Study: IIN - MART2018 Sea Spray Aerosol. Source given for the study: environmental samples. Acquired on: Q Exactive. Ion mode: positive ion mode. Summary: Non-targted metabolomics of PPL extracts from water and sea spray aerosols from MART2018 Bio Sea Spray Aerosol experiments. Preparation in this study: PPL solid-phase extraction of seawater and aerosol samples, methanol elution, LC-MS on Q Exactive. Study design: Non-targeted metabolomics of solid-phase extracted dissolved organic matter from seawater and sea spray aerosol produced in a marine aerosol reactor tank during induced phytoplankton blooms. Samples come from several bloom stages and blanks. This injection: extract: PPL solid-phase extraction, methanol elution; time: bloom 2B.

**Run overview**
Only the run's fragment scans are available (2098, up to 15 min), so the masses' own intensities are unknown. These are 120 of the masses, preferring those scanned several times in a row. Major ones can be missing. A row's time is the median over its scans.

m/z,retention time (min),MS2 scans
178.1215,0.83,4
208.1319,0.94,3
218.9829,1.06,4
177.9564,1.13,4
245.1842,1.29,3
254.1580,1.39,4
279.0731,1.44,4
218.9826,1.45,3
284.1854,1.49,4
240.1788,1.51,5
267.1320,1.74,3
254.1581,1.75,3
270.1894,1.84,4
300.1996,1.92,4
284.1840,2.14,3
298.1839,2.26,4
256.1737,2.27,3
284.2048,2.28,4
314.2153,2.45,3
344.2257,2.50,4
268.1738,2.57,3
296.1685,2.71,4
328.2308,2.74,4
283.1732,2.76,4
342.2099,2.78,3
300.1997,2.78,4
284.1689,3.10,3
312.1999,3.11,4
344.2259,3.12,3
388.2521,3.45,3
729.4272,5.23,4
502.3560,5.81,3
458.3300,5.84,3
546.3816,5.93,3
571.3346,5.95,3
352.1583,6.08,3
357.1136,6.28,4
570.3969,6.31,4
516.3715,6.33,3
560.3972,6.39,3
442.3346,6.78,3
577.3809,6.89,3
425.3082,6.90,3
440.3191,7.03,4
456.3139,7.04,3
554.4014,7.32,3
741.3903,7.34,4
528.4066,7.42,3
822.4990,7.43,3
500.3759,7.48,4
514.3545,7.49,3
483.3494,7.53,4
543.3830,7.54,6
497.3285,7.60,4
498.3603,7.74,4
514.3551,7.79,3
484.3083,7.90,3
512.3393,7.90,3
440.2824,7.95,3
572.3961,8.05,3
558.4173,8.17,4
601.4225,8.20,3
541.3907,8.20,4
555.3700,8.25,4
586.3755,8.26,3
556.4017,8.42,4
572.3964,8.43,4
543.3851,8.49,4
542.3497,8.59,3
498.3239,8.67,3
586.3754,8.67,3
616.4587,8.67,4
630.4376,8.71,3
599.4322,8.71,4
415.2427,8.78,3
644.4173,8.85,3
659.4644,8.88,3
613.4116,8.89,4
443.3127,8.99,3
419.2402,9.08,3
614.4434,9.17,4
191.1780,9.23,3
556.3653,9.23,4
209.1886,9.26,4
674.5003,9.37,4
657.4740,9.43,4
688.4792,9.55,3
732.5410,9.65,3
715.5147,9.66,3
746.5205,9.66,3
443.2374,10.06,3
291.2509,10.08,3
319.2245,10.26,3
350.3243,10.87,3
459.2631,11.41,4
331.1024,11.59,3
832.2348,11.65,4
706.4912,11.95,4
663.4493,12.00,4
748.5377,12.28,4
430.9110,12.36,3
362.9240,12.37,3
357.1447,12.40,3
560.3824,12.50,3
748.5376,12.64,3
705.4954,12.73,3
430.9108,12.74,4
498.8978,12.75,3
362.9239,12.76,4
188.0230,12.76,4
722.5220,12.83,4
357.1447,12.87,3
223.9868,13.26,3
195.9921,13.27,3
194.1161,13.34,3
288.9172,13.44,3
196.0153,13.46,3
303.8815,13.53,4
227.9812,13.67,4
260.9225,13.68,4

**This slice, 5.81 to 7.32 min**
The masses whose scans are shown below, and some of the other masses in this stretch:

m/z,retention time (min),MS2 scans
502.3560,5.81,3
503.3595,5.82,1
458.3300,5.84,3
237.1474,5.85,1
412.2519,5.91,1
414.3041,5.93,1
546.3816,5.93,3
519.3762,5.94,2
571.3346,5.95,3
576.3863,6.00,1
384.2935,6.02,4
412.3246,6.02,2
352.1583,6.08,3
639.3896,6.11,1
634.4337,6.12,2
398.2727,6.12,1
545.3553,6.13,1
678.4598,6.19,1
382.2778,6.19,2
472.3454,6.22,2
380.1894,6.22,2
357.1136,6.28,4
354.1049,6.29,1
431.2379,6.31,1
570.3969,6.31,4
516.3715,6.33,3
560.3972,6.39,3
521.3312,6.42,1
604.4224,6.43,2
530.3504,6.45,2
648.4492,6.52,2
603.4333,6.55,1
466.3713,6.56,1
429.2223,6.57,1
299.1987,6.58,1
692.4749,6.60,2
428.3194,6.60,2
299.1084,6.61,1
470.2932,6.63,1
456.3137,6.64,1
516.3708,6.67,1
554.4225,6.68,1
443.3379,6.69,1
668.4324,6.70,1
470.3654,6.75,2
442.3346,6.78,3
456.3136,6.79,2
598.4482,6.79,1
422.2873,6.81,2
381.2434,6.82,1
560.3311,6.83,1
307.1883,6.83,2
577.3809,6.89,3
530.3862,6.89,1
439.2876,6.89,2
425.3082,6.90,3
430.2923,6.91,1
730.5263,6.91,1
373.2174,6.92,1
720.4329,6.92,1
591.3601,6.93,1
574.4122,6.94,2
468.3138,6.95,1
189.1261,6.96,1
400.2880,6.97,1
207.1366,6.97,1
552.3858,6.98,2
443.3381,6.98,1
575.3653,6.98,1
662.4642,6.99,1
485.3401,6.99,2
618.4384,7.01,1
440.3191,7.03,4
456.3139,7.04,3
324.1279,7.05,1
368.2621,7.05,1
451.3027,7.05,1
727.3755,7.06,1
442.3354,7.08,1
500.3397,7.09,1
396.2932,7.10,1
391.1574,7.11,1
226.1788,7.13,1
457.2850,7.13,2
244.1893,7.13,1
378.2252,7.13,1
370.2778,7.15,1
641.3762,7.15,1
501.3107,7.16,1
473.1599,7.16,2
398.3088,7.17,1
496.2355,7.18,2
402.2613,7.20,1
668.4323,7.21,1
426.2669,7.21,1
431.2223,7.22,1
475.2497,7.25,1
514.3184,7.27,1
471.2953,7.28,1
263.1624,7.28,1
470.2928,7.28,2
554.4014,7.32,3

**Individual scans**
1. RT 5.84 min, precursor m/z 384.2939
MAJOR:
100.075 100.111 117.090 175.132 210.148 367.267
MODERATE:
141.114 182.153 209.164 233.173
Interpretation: Losses from the precursor: NH3 to 367.267. Fragments with one fitting formula: 117.090 C6H13O2+, 100.111 C6H14N+, 100.075 C5H10NO+. Formula: undetermined. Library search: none.

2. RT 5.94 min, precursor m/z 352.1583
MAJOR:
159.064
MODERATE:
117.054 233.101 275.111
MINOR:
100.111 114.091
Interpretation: Fragment formulas: 275.111 C12H19O7+, 233.101 C10H17O6+, 159.064 C7H11O4+. Ion C14H26NO9+, likely [M+NH4]+ of C14H22O9; structure open.
Chance of each structure for C14H22O9 [M+NH4]+:
- [2-acetyloxy-3-(2,3-diacetyloxypropoxy)propyl] acetate, CC(=O)OCC(COCC(COC(C)=O)OC(C)=O)OC(C)=O 0.45
- CC(=O)OCC(COC(C)=O)OC(COC(C)=O)COC(C)=O 0.13
- CC(=O)OCC(COC(C)=O)OCC(COC(C)=O)OC(C)=O 0.09
- not listed 0.33

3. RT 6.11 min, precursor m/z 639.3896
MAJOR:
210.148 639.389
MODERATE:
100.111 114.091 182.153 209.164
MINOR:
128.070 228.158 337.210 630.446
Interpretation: Best ion formula, uncertain: C29H60NaO13+. This ion alone may not settle the call.

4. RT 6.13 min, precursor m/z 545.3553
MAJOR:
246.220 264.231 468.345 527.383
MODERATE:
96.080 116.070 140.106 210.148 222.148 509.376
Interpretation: Fragments with one fitting formula: 140.106 C8H14NO+, 116.070 C5H10NO2+, 96.080 C6H10N+. Formula: undetermined. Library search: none.

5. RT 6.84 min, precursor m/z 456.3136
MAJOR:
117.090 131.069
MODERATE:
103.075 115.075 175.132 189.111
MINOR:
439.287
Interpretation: Fragments: 131.069 C6H11O3+, 117.090 C6H13O2+, 103.075 C5H11O2+. Ion C21H46NO9+, likely [M+NH4]+ of C21H42O9; structure open. Class: Organooxygen compounds.
Chance of each structure for C21H42O9 [M+NH4]+:
- CC(O)COC(C)COC(C)COC(C)COC(C)COC(C)COC(C)C(=O)O (in silico) 0.19
- CC(O)COC(C)COC(C)COC(C)COC(C)COC(C)COCCC(=O)O 0.08
- not listed 0.73

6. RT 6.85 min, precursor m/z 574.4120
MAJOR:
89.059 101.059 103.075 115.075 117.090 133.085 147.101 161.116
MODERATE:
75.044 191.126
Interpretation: Assigned product ions: 117.090 C6H13O2+, 103.075 C5H11O2+, 89.059 C4H9O2+. Ion C27H60NO11+, likely [M+NH4]+ of C27H56O11; structure open.

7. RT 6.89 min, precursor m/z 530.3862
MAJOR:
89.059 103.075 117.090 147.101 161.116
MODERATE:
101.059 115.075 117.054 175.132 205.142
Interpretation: Fragment formulas: 175.132 C9H19O3+, 161.116 C8H17O3+, 147.101 C7H15O3+, 117.090 C6H13O2+, 103.075 C5H11O2+, 89.059 C4H9O2+. Ion C25H56NO10+, likely [M+NH4]+ of C25H52O10; structure open. Class: Organooxygen compounds.

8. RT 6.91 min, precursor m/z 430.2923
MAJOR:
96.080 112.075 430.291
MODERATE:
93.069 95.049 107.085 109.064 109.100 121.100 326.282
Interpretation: Fragments: 112.075 C6H10NO+, 96.080 C6H10N+. The ion is C26H40NO4+.

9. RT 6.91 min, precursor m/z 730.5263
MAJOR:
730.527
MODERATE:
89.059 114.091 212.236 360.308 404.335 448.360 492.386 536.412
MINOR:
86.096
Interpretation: Assigned product ions: 492.386 C26H54NO7+, 448.360 C24H50NO6+. Best ion formula, uncertain: C36H76NO13+.

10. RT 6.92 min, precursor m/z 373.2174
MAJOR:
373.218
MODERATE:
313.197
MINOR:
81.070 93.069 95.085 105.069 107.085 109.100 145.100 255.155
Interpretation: Losses from the precursor: C2H4O2 to 313.197. Best ion formula, uncertain: C17H34NaO7+. This ion alone may not settle the call.

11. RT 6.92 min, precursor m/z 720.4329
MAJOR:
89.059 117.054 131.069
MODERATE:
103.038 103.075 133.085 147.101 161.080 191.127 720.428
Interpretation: Fragment formulas: 133.085 C6H13O3+, 131.069 C6H11O3+, 117.054 C5H9O3+, 89.059 C4H9O2+. Ion C32H66NO16+, likely [M+NH4]+ of C32H62O16; structure open.

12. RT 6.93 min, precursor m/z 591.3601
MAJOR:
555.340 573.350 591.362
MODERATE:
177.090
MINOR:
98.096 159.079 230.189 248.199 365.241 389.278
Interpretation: Assigned ions: 573.350 C32H49N2O7+, 555.340 C32H47N2O6+, 177.090 C11H13O2+. Ion C32H51N2O8+, likely [M+H]+ of C32H50N2O8; structure open.

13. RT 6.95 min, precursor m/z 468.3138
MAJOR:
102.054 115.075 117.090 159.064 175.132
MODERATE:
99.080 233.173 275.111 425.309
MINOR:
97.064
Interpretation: Assigned ions: 159.064 C7H11O4+, 117.090 C6H13O2+. Best ion formula, uncertain: C22H46NO9+.

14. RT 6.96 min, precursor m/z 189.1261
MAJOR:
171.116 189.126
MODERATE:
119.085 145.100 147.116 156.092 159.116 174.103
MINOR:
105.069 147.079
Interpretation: Assigned product ions: 171.116 C13H15+, 159.116 C12H15+, 147.116 C11H15+, 145.100 C11H13+, 119.085 C9H11+, 105.069 C8H9+. The ion is C13H17O+.

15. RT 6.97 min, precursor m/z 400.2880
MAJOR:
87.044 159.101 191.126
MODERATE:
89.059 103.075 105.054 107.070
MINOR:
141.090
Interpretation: Best ion formula, uncertain: C18H42NO8+. The call may need more than this one scan.

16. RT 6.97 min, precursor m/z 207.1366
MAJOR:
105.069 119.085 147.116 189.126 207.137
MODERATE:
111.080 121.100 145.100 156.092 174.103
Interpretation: Fragment formulas: 189.126 C13H17O+, 147.116 C11H15+, 145.100 C11H13+, 119.085 C9H11+, 111.080 C7H11O+, 105.069 C8H9+. Ion C13H19O2+, likely [M+H]+ of C13H18O2; structure open.
Chance of each structure for C13H18O2 [M+H]+:
- CC1=CCC2(O1)C(C)=CC(=O)CC2(C)C 0.05
- 4-Oxo-b-ionone, CC(=O)C=CC1=C(C)C(=O)CCC1(C)C 0.05
- 3,5,5-trimethyl-4-[(E)-3-oxobut-1-enyl]cyclohex-2-en-1-one, CC(=O)C=CC1C(C)=CC(=O)CC1(C)C 0.05
- C=C1C=CCC(C)(C)C1(O)C=CC(C)=O 0.03
- not listed 0.82

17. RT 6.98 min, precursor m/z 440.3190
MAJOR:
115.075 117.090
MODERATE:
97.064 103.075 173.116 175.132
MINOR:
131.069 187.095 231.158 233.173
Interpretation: Assigned ions: 175.132 C9H19O3+, 173.116 C9H17O3+, 117.090 C6H13O2+, 115.075 C6H11O2+, 103.075 C5H11O2+, 97.064 C6H9O+. Ion C21H46NO8+, likely [M+NH4]+ of C21H42O8; structure open. Class: Organooxygen compounds.
Chance of each structure for C21H42O8 [M+NH4]+:
- CC(O)COC(C)COC(C)COC(C)COC(C)COC(C)COCC1CO1 (in silico) 0.13
- not listed 0.87

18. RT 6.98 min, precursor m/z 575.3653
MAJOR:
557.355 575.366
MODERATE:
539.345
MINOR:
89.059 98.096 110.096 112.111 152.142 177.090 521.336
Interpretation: Best ion formula, uncertain: C32H51N2O7+.

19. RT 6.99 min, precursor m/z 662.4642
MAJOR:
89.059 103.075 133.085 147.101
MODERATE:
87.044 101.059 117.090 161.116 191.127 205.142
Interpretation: Fragment formulas: 103.075 C5H11O2+, 89.059 C4H9O2+. Ion C31H68NO13+, likely [M+NH4]+ of C31H64O13; structure open. Class: Organooxygen compounds.

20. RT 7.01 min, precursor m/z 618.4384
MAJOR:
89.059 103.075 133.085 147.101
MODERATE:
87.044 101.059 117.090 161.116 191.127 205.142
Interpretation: Fragments: 161.116 C8H17O3+, 147.101 C7H15O3+, 133.085 C6H13O3+, 103.075 C5H11O2+, 101.059 C5H9O2+, 89.059 C4H9O2+. Ion C29H64NO12+, likely [M+NH4]+ of C29H60O12; structure open.

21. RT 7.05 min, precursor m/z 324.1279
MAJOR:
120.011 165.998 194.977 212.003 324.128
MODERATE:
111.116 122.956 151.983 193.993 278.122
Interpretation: Fragment formulas: 212.003 C5H10NO4S2+, 194.977 C5H7O4S2+, 120.011 C3H6NO2S+. Ion C13H26NO4S2+, likely [M+H]+ of C13H25NO4S2; structure open. Class: Carboxylic acids and derivatives.
Chance of each structure for C13H25NO4S2 [M+H]+:
- CCCCCCCCOC(=O)CSSCC(N)C(=O)O (in silico) 0.14
- CCCCC(CC)COC(=O)CSSCC(N)C(=O)O (in silico) 0.05
- not listed 0.81

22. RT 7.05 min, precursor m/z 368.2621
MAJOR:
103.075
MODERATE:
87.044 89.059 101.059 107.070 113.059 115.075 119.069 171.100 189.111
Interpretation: Peaks explained: 171.100 C9H15O3+, 115.075 C6H11O2+, 103.075 C5H11O2+, 87.044 C4H7O2+. Ion C17H38NO7+, likely [M+NH4]+ of C17H34O7; structure open.

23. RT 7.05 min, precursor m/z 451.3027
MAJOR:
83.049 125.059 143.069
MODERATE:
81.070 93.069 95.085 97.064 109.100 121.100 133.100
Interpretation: Assigned product ions: 143.069 C7H11O3+, 125.059 C7H9O2+, 95.085 C7H11+, 83.049 C5H7O+. The ion is C26H43O6+.

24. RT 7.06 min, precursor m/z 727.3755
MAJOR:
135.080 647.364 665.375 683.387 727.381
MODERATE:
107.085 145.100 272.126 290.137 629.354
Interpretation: Losses from the precursor: CO2 to 683.387. Fragments with one fitting formula: 145.100 C11H13+, 135.080 C9H11O+, 107.085 C8H11+. Ranked ion formulas (unconfirmed): C39H55N2O11+ 0.24. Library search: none.

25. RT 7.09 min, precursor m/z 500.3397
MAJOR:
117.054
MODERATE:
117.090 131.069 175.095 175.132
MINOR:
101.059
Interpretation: Assigned ions: 131.069 C6H11O3+, 117.054 C5H9O3+. Ion C23H50NO10+, likely [M+NH4]+ of C23H46O10; structure open.
Chance of each structure for C23H46O10 [M+NH4]+:
- CC(O)COC(C)COC(C)COC(C)COC(C)COC(C)COC(C)COCC(=O)O (in silico) 0.12
- CC(CO)OCC(C)OCC(C)OCC(C)OCC(C)OCC(C)OCC(C)OCC(=O)O (in silico) 0.04
- CC(O)COC(C)COC(C)COC(C)COC(C)COC(C)COC(C)COC(=O)CO (in silico) 0.03
- not listed 0.81

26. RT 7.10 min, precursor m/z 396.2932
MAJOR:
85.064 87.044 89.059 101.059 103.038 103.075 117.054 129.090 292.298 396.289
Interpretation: Ranked ion formulas (unconfirmed): C19H42NO7+ 0.54. Under C19H42NO7+: assigned ions: 101.059 C5H9O2+, 89.059 C4H9O2+. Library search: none.

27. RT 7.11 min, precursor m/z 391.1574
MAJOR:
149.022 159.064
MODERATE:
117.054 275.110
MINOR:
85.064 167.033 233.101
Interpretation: Assigned product ions: 275.110 C12H19O7+, 159.064 C7H11O4+, 149.022 C8H5O3+, 117.054 C5H9O3+. Ion C17H27O10+; neutral C17H26O10, RDBE 5; structure open.

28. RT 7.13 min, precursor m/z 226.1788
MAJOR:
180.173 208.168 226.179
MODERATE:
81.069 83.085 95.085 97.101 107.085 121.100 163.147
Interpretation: Peaks explained: 208.168 C13H22NO+, 180.173 C12H22N+. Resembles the [M+H-H2O]+ spectrum of Brassylic acid (O=C(O)CCCCCCCCCCCC(=O)O, m/z 227.1642); the precursor differs by +HN -O. Ion formula C13H24NO2+. The link is tentative.

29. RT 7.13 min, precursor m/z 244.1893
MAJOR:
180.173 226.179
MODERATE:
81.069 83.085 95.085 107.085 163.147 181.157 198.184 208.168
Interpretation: Ion C13H26NO3+, likely [M+H]+ of C13H25NO3; structure open. Class: Fatty Acyls.
Chance of each structure for C13H25NO3 [M+H]+:
- 13-amino-13-oxotridecanoic acid, NC(=O)CCCCCCCCCCCC(=O)O (in silico) 0.21
- not listed 0.79

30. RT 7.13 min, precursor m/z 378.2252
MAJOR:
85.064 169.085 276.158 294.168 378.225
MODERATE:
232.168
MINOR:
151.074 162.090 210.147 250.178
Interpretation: Assigned product ions: 294.168 C16H24NO4+, 169.085 C9H13O3+, 85.064 C5H9O+. The ion is C21H32NO5+.

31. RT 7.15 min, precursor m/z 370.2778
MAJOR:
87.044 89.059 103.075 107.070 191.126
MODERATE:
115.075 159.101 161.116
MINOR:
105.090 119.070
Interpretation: Assigned product ions: 191.126 C9H19O4+, 89.059 C4H9O2+. Ion C17H40NO7+, likely [M+NH4]+ of C17H36O7; structure open. Class: Organooxygen compounds.

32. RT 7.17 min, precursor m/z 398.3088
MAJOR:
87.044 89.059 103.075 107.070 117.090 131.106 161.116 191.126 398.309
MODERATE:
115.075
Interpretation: Fragments with one fitting formula: 131.106 C7H15O2+, 117.090 C6H13O2+, 107.070 C4H11O3+, 103.075 C5H11O2+, 89.059 C4H9O2+. Formula: undetermined. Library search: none.

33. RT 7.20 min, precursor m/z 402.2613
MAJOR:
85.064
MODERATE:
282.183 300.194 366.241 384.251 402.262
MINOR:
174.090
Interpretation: Fragments: 384.251 C24H34NO3+, 85.064 C5H9O+. Ion C24H36NO4+, likely [M+H]+ of C24H35NO4; structure open.

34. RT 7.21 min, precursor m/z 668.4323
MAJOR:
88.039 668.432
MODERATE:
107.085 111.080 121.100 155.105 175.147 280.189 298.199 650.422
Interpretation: Peaks explained: 650.422 C36H60NO9+, 121.100 C9H13+, 88.039 C3H6NO2+. The ion is C36H62NO10+.

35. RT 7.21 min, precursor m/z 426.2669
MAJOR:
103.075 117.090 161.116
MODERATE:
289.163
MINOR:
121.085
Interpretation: Assigned ions: 161.116 C8H17O3+, 121.085 C5H13O3+, 117.090 C6H13O2+, 103.075 C5H11O2+. Ion C19H40NO9+, likely [M+NH4]+ of C19H36O9; structure open.

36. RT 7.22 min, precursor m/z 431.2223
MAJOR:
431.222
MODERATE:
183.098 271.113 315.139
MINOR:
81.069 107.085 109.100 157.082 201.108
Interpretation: Elutes with scan 35, and together they fit one molecule, C19H36O9, as [M+NH4]+ there and [M+Na]+ here. The ion is then C19H36NaO9+.

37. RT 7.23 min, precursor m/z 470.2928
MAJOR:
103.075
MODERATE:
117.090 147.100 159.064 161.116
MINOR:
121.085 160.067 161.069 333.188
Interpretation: Fragment formulas: 161.116 C8H17O3+, 159.064 C7H11O4+, 147.100 C7H15O3+, 103.075 C5H11O2+. Ion C21H44NO10+, likely [M+NH4]+ of C21H40O10; structure open.

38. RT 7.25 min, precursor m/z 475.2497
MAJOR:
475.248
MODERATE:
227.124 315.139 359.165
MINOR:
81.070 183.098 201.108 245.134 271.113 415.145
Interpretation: Elutes with scan 37, and the two masses fit one molecule, C21H40O10, as [M+NH4]+ there and [M+Na]+ here. So this ion is probably C21H40NaO10+.

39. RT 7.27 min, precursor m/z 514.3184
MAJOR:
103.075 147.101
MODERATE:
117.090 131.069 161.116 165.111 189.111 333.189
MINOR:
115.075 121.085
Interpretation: Fragments: 147.101 C7H15O3+, 103.075 C5H11O2+. Ion C23H48NO11+, likely [M+NH4]+ of C23H44O11; structure open.

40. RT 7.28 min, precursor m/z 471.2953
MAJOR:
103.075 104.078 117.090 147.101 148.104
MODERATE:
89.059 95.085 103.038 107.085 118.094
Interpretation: Ion C21H44NO10+, likely [M+NH4]+ of C21H40O10; structure open. The selected precursor is its M+1 isotope peak.

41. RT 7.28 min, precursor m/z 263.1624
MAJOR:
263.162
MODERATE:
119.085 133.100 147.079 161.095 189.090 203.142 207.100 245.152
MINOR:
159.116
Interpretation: Fragment formulas: 207.100 C12H15O3+, 203.142 C14H19O+, 189.090 C12H13O2+, 161.095 C11H13O+, 147.079 C10H11O+, 119.085 C9H11+. The ion is C16H23O3+.

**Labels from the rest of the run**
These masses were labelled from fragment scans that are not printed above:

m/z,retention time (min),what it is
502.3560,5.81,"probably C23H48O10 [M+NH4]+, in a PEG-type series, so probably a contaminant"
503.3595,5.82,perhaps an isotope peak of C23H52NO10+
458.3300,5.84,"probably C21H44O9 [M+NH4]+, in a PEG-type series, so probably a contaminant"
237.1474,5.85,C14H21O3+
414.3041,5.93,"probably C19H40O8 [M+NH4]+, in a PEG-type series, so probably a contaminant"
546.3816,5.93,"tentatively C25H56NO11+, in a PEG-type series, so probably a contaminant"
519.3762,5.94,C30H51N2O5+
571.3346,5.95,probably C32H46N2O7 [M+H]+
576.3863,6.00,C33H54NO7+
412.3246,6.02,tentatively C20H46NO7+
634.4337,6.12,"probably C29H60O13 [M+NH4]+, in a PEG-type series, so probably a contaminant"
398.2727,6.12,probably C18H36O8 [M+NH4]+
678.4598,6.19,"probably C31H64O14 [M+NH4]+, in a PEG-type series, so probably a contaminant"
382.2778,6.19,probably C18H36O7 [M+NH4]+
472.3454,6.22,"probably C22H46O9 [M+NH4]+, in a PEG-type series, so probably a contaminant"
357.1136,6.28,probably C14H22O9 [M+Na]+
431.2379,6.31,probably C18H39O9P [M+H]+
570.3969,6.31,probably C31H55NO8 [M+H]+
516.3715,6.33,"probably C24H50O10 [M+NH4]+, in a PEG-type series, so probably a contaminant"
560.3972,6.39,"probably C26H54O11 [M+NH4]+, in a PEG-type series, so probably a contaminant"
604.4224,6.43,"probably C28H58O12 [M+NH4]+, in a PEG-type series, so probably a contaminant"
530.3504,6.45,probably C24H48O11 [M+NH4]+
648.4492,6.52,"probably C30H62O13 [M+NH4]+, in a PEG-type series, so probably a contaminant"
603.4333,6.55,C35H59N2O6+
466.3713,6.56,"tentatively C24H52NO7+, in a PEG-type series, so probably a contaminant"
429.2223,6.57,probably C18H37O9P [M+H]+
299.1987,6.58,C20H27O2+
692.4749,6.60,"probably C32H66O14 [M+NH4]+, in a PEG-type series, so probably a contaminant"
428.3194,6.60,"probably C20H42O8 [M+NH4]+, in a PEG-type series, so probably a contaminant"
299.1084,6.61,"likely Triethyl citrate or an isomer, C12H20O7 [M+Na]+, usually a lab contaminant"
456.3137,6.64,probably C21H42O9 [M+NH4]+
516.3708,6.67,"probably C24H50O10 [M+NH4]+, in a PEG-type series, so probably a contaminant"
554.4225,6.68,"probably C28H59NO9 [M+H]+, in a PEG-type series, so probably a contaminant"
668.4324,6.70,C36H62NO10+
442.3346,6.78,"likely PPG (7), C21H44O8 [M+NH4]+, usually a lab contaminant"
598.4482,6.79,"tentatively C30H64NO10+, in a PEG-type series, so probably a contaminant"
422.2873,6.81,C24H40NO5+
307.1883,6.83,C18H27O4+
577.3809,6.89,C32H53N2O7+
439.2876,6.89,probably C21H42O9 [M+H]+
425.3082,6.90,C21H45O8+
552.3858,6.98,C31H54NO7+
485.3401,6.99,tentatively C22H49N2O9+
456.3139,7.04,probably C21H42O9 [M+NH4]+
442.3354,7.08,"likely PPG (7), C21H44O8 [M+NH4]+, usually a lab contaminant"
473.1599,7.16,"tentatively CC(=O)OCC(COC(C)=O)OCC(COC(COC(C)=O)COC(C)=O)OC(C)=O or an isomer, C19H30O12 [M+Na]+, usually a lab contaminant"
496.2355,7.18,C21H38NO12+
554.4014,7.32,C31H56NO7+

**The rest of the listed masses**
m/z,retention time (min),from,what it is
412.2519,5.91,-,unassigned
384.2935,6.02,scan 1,unassigned
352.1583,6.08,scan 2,probably C14H22O9 [M+NH4]+
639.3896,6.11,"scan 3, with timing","probably [M+Na]+ of the molecule that gives 634.4337 (C29H60O13), in a PEG-type series, so probably a contaminant"
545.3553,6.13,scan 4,unassigned
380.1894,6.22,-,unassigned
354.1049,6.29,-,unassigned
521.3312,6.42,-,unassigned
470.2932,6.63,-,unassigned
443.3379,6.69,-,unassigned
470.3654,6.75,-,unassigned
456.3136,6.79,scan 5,probably C21H42O9 [M+NH4]+
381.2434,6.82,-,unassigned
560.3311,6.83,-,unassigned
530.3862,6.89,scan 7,"probably C25H52O10 [M+NH4]+, in a PEG-type series, so probably a contaminant"
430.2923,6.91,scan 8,C26H40NO4+
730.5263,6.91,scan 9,"tentatively C36H76NO13+, in a PEG-type series, so probably a contaminant"
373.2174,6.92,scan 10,tentatively C17H34NaO7+
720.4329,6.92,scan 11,probably C32H62O16 [M+NH4]+
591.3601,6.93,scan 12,probably C32H50N2O8 [M+H]+
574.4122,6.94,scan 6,"probably C27H56O11 [M+NH4]+, in a PEG-type series, so probably a contaminant"
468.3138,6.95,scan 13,tentatively C22H46NO9+
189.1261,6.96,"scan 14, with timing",probably [M+H-H2O]+ of the molecule that gives 207.1366 (C13H18O2)
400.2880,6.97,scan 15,tentatively C18H42NO8+
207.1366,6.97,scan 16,probably C13H18O2 [M+H]+
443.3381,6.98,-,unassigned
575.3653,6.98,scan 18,tentatively C32H51N2O7+
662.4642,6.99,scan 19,"probably C31H64O13 [M+NH4]+, in a PEG-type series, so probably a contaminant"
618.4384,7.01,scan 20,"probably C29H60O12 [M+NH4]+, in a PEG-type series, so probably a contaminant"
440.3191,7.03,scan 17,probably C21H42O8 [M+NH4]+
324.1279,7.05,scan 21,probably C13H25NO4S2 [M+H]+
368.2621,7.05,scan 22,probably C17H34O7 [M+NH4]+
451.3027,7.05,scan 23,C26H43O6+
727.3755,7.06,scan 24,unassigned
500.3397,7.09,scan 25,probably C23H46O10 [M+NH4]+
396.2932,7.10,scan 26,unassigned
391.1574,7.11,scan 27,C17H27O10+
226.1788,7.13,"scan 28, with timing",probably [M+H-H2O]+ of the molecule that gives 244.1893 (C13H25NO3)
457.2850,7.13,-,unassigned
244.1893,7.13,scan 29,probably C13H25NO3 [M+H]+
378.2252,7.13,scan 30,C21H32NO5+
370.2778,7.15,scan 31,probably C17H36O7 [M+NH4]+
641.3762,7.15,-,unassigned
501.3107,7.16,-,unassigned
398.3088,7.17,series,"likely an ethoxylated polymer, one of a series with steps of C2H4O"
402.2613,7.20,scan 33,probably C24H35NO4 [M+H]+
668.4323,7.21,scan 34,C36H62NO10+
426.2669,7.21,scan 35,probably C19H36O9 [M+NH4]+
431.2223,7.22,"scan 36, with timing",probably [M+Na]+ of the molecule that gives 426.2669 (C19H36O9)
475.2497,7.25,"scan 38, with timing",probably [M+Na]+ of the molecule that gives 470.2928 (C21H40O10)
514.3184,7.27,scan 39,probably C23H44O11 [M+NH4]+
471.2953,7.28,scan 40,perhaps an isotope peak of C21H44NO10+
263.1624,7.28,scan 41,C16H23O3+
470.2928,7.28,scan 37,probably C21H40O10 [M+NH4]+

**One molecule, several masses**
- At 6.12 min, 2 masses probably come from one molecule, C29H60O13, in a PEG-type series, so probably a contaminant: 634.4337 [M+NH4]+ and 639.3896 [M+Na]+.
- At 6.97 min, 2 masses probably come from one molecule, C13H18O2: 207.1366 [M+H]+ and 189.1261 [M+H-H2O]+.
- At 7.13 min, 2 masses probably come from one molecule, C13H25NO3: 244.1893 [M+H]+ and 226.1788 [M+H-H2O]+.
- At 7.21 min, 2 masses probably come from one molecule, C19H36O9: 426.2669 [M+NH4]+ and 431.2223 [M+Na]+.
- At 7.28 min, 2 masses probably come from one molecule, C21H40O10: 470.2928 [M+NH4]+ and 475.2497 [M+Na]+.